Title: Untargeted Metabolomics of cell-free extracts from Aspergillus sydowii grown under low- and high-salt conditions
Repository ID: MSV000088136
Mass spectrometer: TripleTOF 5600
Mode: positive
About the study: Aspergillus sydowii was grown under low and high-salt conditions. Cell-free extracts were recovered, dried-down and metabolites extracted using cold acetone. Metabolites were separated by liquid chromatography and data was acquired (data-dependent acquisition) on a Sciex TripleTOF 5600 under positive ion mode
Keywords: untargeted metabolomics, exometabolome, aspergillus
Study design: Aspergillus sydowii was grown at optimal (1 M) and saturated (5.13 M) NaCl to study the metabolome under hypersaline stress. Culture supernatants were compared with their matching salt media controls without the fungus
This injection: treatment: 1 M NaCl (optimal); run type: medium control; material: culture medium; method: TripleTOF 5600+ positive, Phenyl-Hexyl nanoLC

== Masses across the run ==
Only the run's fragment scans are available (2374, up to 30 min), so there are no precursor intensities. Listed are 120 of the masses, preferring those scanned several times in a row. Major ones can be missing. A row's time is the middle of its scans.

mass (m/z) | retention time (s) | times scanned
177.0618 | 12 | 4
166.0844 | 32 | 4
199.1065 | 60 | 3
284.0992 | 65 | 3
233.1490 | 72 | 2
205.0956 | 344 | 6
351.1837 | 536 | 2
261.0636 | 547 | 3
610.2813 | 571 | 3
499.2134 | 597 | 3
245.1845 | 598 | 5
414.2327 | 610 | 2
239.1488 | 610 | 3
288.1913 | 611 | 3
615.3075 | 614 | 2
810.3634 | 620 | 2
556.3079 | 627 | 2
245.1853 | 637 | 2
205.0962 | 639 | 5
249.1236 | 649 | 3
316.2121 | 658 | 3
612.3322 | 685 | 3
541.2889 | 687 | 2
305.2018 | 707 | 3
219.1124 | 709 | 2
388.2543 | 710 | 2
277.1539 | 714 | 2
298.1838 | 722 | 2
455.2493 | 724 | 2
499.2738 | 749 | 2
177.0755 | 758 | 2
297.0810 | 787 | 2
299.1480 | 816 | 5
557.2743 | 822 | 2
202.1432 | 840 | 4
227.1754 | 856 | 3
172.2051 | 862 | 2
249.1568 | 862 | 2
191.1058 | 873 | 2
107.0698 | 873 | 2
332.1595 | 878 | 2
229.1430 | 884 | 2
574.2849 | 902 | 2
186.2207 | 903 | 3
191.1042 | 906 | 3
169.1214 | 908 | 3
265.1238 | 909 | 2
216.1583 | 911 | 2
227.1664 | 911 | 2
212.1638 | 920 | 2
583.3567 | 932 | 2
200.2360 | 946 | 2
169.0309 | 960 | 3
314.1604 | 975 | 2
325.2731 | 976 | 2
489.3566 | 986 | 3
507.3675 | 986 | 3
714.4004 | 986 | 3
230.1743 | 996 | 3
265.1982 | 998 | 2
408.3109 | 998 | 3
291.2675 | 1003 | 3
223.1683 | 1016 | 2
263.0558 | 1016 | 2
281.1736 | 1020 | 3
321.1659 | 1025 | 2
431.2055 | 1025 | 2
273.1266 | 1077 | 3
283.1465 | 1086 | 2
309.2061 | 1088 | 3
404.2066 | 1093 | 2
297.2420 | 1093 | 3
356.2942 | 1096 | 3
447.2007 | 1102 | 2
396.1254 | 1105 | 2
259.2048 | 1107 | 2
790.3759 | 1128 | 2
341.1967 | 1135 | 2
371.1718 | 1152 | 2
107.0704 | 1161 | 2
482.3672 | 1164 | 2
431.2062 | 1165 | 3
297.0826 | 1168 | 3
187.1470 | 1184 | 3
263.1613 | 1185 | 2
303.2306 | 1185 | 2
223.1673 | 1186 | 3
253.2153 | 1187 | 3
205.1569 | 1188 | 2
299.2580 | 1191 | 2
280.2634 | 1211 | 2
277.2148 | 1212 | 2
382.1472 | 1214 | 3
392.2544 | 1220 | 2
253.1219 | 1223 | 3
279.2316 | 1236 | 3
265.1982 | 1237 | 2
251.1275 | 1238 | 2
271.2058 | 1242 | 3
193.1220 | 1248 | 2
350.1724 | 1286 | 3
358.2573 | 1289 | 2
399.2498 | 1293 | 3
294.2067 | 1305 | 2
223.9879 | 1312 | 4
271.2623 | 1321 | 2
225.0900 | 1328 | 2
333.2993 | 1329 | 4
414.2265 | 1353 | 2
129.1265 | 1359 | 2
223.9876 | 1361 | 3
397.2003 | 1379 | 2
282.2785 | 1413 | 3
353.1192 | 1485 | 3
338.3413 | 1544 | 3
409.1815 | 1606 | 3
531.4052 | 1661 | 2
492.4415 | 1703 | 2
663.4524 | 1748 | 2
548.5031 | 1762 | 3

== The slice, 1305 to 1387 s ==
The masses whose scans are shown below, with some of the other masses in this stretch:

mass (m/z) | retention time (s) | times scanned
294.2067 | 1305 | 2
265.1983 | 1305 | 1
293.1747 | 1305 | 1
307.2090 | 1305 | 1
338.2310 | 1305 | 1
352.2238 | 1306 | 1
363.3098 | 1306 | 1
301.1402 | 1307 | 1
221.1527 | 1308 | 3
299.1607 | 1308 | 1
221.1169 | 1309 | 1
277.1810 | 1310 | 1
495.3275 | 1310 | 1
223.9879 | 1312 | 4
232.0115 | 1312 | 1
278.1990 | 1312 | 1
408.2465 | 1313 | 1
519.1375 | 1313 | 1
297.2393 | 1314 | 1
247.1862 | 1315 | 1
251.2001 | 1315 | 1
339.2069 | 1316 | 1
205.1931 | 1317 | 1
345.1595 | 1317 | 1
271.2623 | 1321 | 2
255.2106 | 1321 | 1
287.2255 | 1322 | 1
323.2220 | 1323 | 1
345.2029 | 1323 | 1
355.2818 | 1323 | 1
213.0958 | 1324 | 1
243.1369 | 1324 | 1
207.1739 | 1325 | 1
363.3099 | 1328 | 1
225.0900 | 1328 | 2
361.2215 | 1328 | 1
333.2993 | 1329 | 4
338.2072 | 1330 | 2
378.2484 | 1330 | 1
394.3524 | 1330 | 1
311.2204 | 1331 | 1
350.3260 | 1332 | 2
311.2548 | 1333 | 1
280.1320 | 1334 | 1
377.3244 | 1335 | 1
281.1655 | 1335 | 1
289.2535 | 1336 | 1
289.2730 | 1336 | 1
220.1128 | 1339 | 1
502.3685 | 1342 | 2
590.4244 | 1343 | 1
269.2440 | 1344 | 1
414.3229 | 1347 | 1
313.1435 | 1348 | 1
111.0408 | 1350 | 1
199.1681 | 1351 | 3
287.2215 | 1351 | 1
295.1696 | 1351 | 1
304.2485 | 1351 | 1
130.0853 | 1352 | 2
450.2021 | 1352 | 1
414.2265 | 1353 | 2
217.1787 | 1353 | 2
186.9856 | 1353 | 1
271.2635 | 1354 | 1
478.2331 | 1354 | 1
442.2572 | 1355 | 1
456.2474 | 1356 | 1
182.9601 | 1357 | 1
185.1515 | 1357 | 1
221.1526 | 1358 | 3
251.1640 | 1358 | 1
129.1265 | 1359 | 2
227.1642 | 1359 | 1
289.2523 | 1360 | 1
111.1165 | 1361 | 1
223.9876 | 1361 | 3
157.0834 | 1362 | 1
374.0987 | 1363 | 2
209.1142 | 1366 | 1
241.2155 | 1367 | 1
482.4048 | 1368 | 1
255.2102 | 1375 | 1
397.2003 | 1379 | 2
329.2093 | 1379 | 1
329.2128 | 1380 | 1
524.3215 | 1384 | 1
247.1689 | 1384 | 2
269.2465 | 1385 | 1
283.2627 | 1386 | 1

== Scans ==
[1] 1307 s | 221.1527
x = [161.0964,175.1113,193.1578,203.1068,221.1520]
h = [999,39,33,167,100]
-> Ion C14H21O2+, likely [M+H]+ of C14H20O2; structure open. Estimated probability 0.96.
Candidates for C14H20O2 [M+H]+, with the chance of each: 2,6-Di-tert-butyl-1,4-benzoquinone, CC(C)(C)C1=CC(=O)C=C(C(C)(C)C)C1=O: 0.08; CC(C)(C)C1=CC(=O)C(C(C)(C)C)=CC1=O: 0.04; other: 0.88

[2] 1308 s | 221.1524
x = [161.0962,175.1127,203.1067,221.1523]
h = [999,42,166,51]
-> Peaks explained: 175.1127 C12H15O+, 161.0962 C11H13O+. Ion C14H21O2+, likely [M+H]+ of C14H20O2; structure open. Estimated probability 0.96.
Candidates for C14H20O2 [M+H]+, with the chance of each: 2,6-Di-tert-butyl-1,4-benzoquinone, CC(C)(C)C1=CC(=O)C=C(C(C)(C)C)C1=O: 0.08; CC(C)(C)C1=CC(=O)C(C(C)(C)C)=CC1=O: 0.04; other: 0.88

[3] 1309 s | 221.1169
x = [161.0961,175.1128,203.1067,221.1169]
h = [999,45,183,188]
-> The ion is C13H17O3+. Estimated probability 1.00.

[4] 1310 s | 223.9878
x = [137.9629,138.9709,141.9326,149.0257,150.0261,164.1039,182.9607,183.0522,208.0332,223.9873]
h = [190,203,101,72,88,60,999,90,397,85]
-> Likely inorganic or metal-containing ion. Estimated probability 0.80.

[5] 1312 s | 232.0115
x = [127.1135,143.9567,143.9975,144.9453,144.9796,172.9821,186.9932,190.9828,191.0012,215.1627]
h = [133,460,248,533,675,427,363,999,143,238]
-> Likely inorganic or metal-containing ion. Estimated probability 0.80.

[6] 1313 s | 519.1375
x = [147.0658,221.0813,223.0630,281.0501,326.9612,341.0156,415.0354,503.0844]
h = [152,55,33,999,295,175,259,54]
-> Likely siloxane background ion. Estimated probability 0.95.

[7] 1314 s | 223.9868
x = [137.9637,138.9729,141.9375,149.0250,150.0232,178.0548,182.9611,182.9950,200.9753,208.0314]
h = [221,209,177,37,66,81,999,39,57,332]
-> Likely inorganic or metal-containing ion. Estimated probability 0.80.

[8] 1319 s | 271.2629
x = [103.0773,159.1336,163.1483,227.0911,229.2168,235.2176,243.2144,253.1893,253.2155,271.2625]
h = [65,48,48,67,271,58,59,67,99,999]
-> Losses from the precursor: C3H6 to 229.2168. Tentative composition C17H35O2+.

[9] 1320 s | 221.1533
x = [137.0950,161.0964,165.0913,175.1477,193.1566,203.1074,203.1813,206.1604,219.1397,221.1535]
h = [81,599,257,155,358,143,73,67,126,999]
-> Assigned ions: 193.1566 C13H21O+, 175.1477 C13H19+, 165.0913 C10H13O2+, 161.0964 C11H13O+, 137.0950 C9H13O+. The ion is C14H21O2+. Estimated probability 1.00.

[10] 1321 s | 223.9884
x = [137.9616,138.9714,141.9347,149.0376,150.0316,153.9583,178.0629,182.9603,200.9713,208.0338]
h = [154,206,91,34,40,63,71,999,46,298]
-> Likely inorganic or metal-containing ion. Estimated probability 0.80.

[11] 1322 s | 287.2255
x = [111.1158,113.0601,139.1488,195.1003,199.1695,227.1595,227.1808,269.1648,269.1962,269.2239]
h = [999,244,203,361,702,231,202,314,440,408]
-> Low-mass fragments fit 139.1488 C10H19+, 111.1158 C8H15+.

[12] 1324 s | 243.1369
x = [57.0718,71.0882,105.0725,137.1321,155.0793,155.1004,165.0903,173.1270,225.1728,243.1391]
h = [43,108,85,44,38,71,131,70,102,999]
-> Losses from the precursor: C6H6 to 165.0903. Low-mass fragments fit 57.0718 C4H9+.

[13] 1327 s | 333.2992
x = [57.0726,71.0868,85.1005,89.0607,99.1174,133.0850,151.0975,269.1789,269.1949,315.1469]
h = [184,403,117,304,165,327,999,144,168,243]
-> Ion C19H41O4+, likely [M+H]+ of C19H40O4; structure open. Estimated probability 0.91. Class: Organooxygen compounds.
Candidates for C19H40O4 [M+H]+, with the chance of each: 2-[2-(2-tridecoxyethoxy)ethoxy]ethanol, CCCCCCCCCCCCCOCCOCCOCCO: 0.38; 2-[2-[2-(2-pentyloctoxy)ethoxy]ethoxy]ethanol, CCCCCCC(CCCCC)COCCOCCOCCO: 0.05; 2-[2-[2-(11-methyldodecoxy)ethoxy]ethoxy]ethanol, CC(C)CCCCCCCCCCOCCOCCOCCO: 0.04; 1-[2-[2-(2-pentoxyethoxy)ethoxy]ethoxy]octane, CCCCCCCCOCCOCCOCCOCCCCC: 0.04; 2-[2-(2-tridecan-6-yloxyethoxy)ethoxy]ethanol, CCCCCCCC(CCCCC)OCCOCCOCCO: 0.03; other: 0.46

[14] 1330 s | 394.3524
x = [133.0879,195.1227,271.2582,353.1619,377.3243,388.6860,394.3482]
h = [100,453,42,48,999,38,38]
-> Ion C21H48NO5+, likely [M+NH4]+ of C21H44O5; structure open. Estimated probability 0.92.
Candidates for C21H44O5 [M+NH4]+, with the chance of each: 2-[2-[2-(2-tridecoxyethoxy)ethoxy]ethoxy]ethanol, CCCCCCCCCCCCCOCCOCCOCCOCCO: 0.22; 2-[2-[2-[2-(11-methyldodecoxy)ethoxy]ethoxy]ethoxy]ethanol, CC(C)CCCCCCCCCCOCCOCCOCCOCCO: 0.03; other: 0.75

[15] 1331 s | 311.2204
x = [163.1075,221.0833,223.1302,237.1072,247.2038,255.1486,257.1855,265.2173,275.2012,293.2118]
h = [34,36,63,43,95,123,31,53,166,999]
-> Losses from the precursor: H2O to 293.2118, 2 H2O to 275.2012. Ion C18H31O4+, likely [M+H]+ of C18H30O4; structure open. This scan alone may not settle the call. Estimated probability 0.86.

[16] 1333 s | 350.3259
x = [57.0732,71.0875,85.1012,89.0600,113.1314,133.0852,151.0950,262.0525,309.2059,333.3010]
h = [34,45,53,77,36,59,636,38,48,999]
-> Appears at about the same time as scan 13, and the two masses fit one molecule, C19H40O4, as [M+H]+ there and [M+NH4]+ here. The ion is then C19H44NO4+.
Candidates for C19H40O4 [M+NH4]+, with the chance of each: 2-[2-(2-tridecoxyethoxy)ethoxy]ethanol, CCCCCCCCCCCCCOCCOCCOCCO: 0.50; other: 0.50

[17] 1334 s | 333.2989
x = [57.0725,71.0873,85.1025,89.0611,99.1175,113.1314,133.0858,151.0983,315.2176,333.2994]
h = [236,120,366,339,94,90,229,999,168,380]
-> Assigned ions: 151.0983 C6H15O4+, 99.1175 C7H15+, 85.1025 C6H13+, 71.0873 C5H11+. The ion is C19H41O4+. Estimated probability 1.00. Class: Organooxygen compounds.

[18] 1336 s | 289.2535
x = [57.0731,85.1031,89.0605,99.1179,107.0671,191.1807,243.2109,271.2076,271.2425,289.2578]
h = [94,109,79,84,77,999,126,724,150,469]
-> Losses from the precursor: H2O to 271.2425, C2H6O to 243.2109. Tentative composition C20H33O+. Estimated probability 0.70.

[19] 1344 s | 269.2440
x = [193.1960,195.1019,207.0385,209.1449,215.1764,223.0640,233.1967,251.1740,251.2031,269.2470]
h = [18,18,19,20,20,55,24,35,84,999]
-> Not annotated.

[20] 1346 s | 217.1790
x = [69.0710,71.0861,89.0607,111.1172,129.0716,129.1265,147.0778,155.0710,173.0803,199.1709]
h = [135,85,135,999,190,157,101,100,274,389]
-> Peaks explained: 199.1709 C12H23O2+, 129.1265 C8H17O+, 111.1172 C8H15+. Ion C12H25O3+, likely [M+H]+ of C12H24O3; structure open. Estimated probability 0.95.
Candidates for C12H24O3 [M+H]+, with the chance of each: CC(C)C(=O)OCC(C)(C)C(O)C(C)C: 0.20; 3-hydroxy-2,4,4-trimethylpentyl 2-methylpropanoate, CC(C)C(=O)OCC(C)C(O)C(C)(C)C: 0.03; Propanoic acid, 2-methyl-, 2-ethyl-3-hydroxyhexyl ester, CCCC(O)C(CC)COC(=O)C(C)C: 0.03; other: 0.74

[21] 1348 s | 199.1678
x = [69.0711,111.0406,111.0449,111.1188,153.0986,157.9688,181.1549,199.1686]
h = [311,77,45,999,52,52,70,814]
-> The ion is C12H23O2+. Estimated probability 0.92.

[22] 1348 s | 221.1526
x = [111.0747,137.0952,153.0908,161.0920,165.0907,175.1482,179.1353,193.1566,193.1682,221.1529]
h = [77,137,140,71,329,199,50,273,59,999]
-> Peaks explained: 193.1566 C13H21O+, 175.1482 C13H19+, 165.0907 C10H13O2+, 153.0908 C9H13O2+. Ion C14H21O2+, likely [M+H]+ of C14H20O2; structure open. Estimated probability 0.92.
Candidates for C14H20O2 [M+H]+, with the chance of each: 2,6-Di-tert-butyl-1,4-benzoquinone, CC(C)(C)C1=CC(=O)C=C(C(C)(C)C)C1=O: 0.15; 3,5-Di-tert-butyl-o-benzoquinone, CC(C)(C)C1=CC(=O)C(=O)C(C(C)(C)C)=C1: 0.11; CC(C)(C)C1=CC(=O)C(C(C)(C)C)=CC1=O: 0.05; other: 0.69

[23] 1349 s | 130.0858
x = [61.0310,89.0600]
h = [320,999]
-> The ion is C6H12NO2+. Estimated probability 1.00.

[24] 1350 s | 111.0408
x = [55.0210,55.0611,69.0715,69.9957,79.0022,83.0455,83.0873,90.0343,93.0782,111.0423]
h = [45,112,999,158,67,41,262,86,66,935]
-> No annotation.

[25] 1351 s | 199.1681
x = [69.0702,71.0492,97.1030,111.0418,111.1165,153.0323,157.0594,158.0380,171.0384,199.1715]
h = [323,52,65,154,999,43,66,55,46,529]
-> Assigned product ions: 111.1165 C8H15+, 97.1030 C7H13+, 71.0492 C4H7O+, 69.0702 C5H9+. The ion is C12H23O2+. Estimated probability 0.92.

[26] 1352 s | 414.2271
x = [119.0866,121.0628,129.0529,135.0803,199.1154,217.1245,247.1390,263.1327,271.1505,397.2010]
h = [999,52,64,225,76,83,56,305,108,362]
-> Fragment formulas: 397.2010 C24H29O5+, 135.0803 C9H11O+, 119.0866 C9H11+. The ion is C24H32NO5+. Estimated probability 0.99.

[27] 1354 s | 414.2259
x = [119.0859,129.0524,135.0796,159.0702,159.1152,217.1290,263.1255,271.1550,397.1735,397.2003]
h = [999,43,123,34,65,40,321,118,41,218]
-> Peaks explained: 397.2003 C24H29O5+, 263.1255 C15H19O4+, 135.0796 C9H11O+, 119.0859 C9H11+. The ion is C24H32NO5+. Estimated probability 0.99.

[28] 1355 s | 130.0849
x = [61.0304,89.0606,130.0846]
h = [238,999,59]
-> The ion is C6H12NO2+. Estimated probability 1.00.

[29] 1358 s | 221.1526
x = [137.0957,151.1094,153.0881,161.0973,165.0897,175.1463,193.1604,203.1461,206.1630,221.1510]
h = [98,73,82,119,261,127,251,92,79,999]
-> Peaks explained: 193.1604 C13H21O+, 175.1463 C13H19+, 165.0897 C10H13O2+, 161.0973 C11H13O+. Ion C14H21O2+, likely [M+H]+ of C14H20O2; structure open. Estimated probability 0.94.
Candidates for C14H20O2 [M+H]+, with the chance of each: 2,6-Di-tert-butyl-1,4-benzoquinone, CC(C)(C)C1=CC(=O)C=C(C(C)(C)C)C1=O: 0.15; 3,5-Di-tert-butyl-o-benzoquinone, CC(C)(C)C1=CC(=O)C(=O)C(C(C)(C)C)=C1: 0.11; CC(C)(C)C1=CC(=O)C(C(C)(C)C)=CC1=O: 0.05; other: 0.69

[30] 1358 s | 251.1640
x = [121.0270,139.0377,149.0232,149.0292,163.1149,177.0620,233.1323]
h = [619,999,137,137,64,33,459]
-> Ion C15H23O3+, likely [M+H]+ of C15H22O3; structure open. Estimated probability 0.96. Class: Benzene and substituted derivatives.

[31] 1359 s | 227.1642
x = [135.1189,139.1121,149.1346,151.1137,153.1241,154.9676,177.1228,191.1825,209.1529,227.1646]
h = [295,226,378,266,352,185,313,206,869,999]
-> Losses from the precursor: H2O to 209.1529. Ion C13H23O3+, likely [M+H]+ of C13H22O3; structure open.

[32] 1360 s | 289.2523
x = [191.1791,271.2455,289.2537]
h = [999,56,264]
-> The ion is C20H33O+. Estimated probability 1.00.

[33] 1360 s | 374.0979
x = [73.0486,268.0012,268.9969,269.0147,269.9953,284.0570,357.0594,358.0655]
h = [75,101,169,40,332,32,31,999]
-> Candidate ion formulas, none certain: C15H18F2N3O4S+ 0.60. If right, neutral C15H17F2N3O4S, [M+H]+.

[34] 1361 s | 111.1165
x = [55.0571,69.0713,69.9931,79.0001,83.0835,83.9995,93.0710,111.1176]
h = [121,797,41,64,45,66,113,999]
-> The ion is C8H15+. Estimated probability 1.00.

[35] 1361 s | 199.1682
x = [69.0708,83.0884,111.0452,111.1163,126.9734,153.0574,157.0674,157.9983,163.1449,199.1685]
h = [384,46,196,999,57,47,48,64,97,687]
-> The ion is C12H23O2+. Estimated probability 0.92.

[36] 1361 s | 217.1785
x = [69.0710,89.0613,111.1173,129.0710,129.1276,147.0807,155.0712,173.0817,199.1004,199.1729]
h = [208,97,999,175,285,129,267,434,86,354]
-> Ion C12H25O3+, likely [M+H]+ of C12H24O3; structure open. Estimated probability 0.95.
Candidates for C12H24O3 [M+H]+, with the chance of each: CC(C)C(=O)OCC(C)(C)C(O)C(C)C: 0.20; 3-hydroxy-2,4,4-trimethylpentyl 2-methylpropanoate, CC(C)C(=O)OCC(C)C(O)C(C)(C)C: 0.03; Propanoic acid, 2-methyl-, 2-ethyl-3-hydroxyhexyl ester, CCCC(O)C(CC)COC(=O)C(C)C: 0.03; other: 0.74

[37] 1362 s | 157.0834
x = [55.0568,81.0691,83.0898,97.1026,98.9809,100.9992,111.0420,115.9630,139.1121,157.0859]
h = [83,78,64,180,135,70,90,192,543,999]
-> Losses from the precursor: C2H6O to 111.0420.

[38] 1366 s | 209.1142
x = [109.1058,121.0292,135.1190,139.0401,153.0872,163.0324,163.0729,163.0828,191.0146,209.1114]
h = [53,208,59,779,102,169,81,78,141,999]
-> Losses from the precursor: C2H6O to 163.0729. Candidate ion formulas, none certain: C12H17O3+ 0.12.

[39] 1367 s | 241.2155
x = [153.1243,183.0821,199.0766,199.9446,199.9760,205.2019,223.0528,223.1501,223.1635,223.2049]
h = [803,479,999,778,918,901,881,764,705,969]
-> Losses from the precursor: H2O to 223.2049.

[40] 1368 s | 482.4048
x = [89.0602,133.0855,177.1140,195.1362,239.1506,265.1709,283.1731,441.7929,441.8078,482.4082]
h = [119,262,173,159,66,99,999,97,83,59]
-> Peaks explained: 283.1731 C12H27O7+, 239.1506 C10H23O6+, 195.1362 C12H19O2+. Ion C25H56NO7+, likely [M+NH4]+ of C25H52O7; structure open. Estimated probability 0.90. Class: Organooxygen compounds.
Candidates for C25H52O7 [M+NH4]+, with the chance of each: CCCCCCCCCCCCCOCCOCCOCCOCCOCCOCCO: 0.50; other: 0.50

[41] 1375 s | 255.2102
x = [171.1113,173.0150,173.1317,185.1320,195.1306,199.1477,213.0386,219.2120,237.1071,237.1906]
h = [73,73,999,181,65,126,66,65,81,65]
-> Losses from the precursor: C4H8 to 199.1477. Candidate ion formulas, none certain: C19H27+ 0.73. Assuming C19H27+: fragment formulas: 199.1477 C15H19+, 185.1320 C14H17+, 173.1317 C13H17+.

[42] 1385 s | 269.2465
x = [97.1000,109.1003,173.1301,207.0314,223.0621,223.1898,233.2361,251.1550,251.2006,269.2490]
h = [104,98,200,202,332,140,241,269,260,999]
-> Tentative composition C17H33O2+.

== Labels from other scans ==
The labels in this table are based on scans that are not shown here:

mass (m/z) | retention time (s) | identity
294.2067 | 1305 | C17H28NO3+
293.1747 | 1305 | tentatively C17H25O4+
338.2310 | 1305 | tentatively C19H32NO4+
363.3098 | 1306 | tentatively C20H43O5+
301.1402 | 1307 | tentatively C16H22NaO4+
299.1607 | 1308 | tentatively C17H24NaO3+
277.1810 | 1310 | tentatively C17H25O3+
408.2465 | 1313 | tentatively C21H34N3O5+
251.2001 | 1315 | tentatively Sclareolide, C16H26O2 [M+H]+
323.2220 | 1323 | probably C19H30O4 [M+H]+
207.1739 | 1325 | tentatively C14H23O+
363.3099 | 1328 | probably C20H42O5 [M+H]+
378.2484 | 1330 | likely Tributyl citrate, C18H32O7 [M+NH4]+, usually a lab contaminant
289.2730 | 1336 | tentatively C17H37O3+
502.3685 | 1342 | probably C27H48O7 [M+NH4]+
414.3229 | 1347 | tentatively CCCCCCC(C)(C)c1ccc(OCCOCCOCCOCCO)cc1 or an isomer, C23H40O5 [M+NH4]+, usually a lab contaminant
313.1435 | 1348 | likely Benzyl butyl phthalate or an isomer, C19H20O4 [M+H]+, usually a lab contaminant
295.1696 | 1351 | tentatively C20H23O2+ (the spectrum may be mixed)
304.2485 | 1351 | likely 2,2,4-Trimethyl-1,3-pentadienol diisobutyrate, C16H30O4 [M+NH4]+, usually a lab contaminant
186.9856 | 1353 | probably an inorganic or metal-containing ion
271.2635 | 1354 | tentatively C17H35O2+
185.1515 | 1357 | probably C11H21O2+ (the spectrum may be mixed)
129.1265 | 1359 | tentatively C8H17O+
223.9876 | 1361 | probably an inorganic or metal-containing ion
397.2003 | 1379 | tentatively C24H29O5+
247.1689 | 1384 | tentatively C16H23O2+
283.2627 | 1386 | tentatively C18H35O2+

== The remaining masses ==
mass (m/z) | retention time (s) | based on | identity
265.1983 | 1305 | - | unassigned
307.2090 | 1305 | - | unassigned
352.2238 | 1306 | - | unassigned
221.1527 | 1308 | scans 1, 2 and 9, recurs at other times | probably C14H20O2 [M+H]+ (perhaps background, or a peak's tail)
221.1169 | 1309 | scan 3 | C13H17O3+
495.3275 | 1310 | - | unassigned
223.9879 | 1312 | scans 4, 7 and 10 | probably an inorganic or metal-containing ion
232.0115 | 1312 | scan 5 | probably an inorganic or metal-containing ion
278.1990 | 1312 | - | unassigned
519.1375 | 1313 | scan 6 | probably a siloxane background ion
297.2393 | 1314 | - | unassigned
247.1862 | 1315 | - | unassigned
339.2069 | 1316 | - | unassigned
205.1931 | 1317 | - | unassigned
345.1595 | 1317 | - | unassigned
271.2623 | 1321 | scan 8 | tentatively C17H35O2+
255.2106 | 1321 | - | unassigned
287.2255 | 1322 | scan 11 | unassigned
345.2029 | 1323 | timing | probably [M+Na]+ of the molecule that gives 323.2220 (C19H30O4)
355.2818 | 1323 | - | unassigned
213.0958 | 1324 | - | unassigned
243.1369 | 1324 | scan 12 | unassigned
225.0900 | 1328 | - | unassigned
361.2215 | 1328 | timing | probably [M+H]+ of the molecule that gives 378.2484 (likely Tributyl citrate), usually a lab contaminant
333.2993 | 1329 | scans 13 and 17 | probably C19H40O4 [M+H]+
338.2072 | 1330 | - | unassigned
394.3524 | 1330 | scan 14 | probably C21H44O5 [M+NH4]+
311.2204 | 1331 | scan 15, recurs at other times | probably C18H30O4 [M+H]+ (perhaps background, or a peak's tail)
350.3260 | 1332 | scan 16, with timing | probably [M+NH4]+ of the molecule that gives 333.2993 (C19H40O4)
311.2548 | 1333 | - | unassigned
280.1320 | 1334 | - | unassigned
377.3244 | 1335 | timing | probably [M+H]+ of the molecule that gives 394.3524 (C21H44O5)
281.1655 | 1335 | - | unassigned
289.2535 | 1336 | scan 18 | tentatively C20H33O+
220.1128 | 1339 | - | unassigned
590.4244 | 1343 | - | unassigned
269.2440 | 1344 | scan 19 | unassigned
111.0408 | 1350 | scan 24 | unassigned
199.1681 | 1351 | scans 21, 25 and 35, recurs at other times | C12H23O2+ (perhaps background, or a peak's tail)
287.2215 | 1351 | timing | probably [M+H]+ of the molecule that gives 304.2485 (C16H30O4), usually a lab contaminant
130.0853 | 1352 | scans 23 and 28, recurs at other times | C6H12NO2+ (perhaps background, or a peak's tail)
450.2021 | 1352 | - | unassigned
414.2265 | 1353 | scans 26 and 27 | C24H32NO5+
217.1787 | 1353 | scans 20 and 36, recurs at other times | probably C12H24O3 [M+H]+ (perhaps background, or a peak's tail)
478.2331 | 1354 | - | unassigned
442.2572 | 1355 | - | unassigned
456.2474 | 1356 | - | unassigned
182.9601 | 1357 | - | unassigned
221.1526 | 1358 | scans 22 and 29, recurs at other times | probably C14H20O2 [M+H]+ (perhaps background, or a peak's tail)
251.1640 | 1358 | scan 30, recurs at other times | probably C15H22O3 [M+H]+ (perhaps background, or a peak's tail)
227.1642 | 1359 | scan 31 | probably C13H22O3 [M+H]+
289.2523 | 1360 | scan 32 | C20H33O+
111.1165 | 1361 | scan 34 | C8H15+
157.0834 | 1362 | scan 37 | unassigned
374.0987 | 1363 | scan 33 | unassigned
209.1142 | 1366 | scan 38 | unassigned
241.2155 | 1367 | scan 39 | unassigned
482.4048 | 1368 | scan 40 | probably C25H52O7 [M+NH4]+
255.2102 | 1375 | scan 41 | unassigned
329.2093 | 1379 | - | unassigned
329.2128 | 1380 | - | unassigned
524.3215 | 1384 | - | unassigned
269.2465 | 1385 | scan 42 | tentatively C17H33O2+

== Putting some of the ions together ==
- At 1323 s, 2 masses probably come from one molecule, C19H30O4: 323.2220 [M+H]+ and 345.2029 [M+Na]+.
- At 1329 s, 2 masses probably come from one molecule, C19H40O4: 333.2993 [M+H]+ and 350.3260 [M+NH4]+.
- At 1330 s, 2 masses probably come from one molecule, likely Tributyl citrate (C18H32O7), usually a lab contaminant: 378.2484 [M+NH4]+ and 361.2215 [M+H]+.
- At 1330 s, 2 masses probably come from one molecule, C21H44O5: 394.3524 [M+NH4]+ and 377.3244 [M+H]+.
- At 1351 s, 2 masses probably come from one molecule, likely 2,2,4-Trimethyl-1,3-pentadienol diisobutyrate (C16H30O4), usually a lab contaminant: 304.2485 [M+NH4]+ and 287.2215 [M+H]+.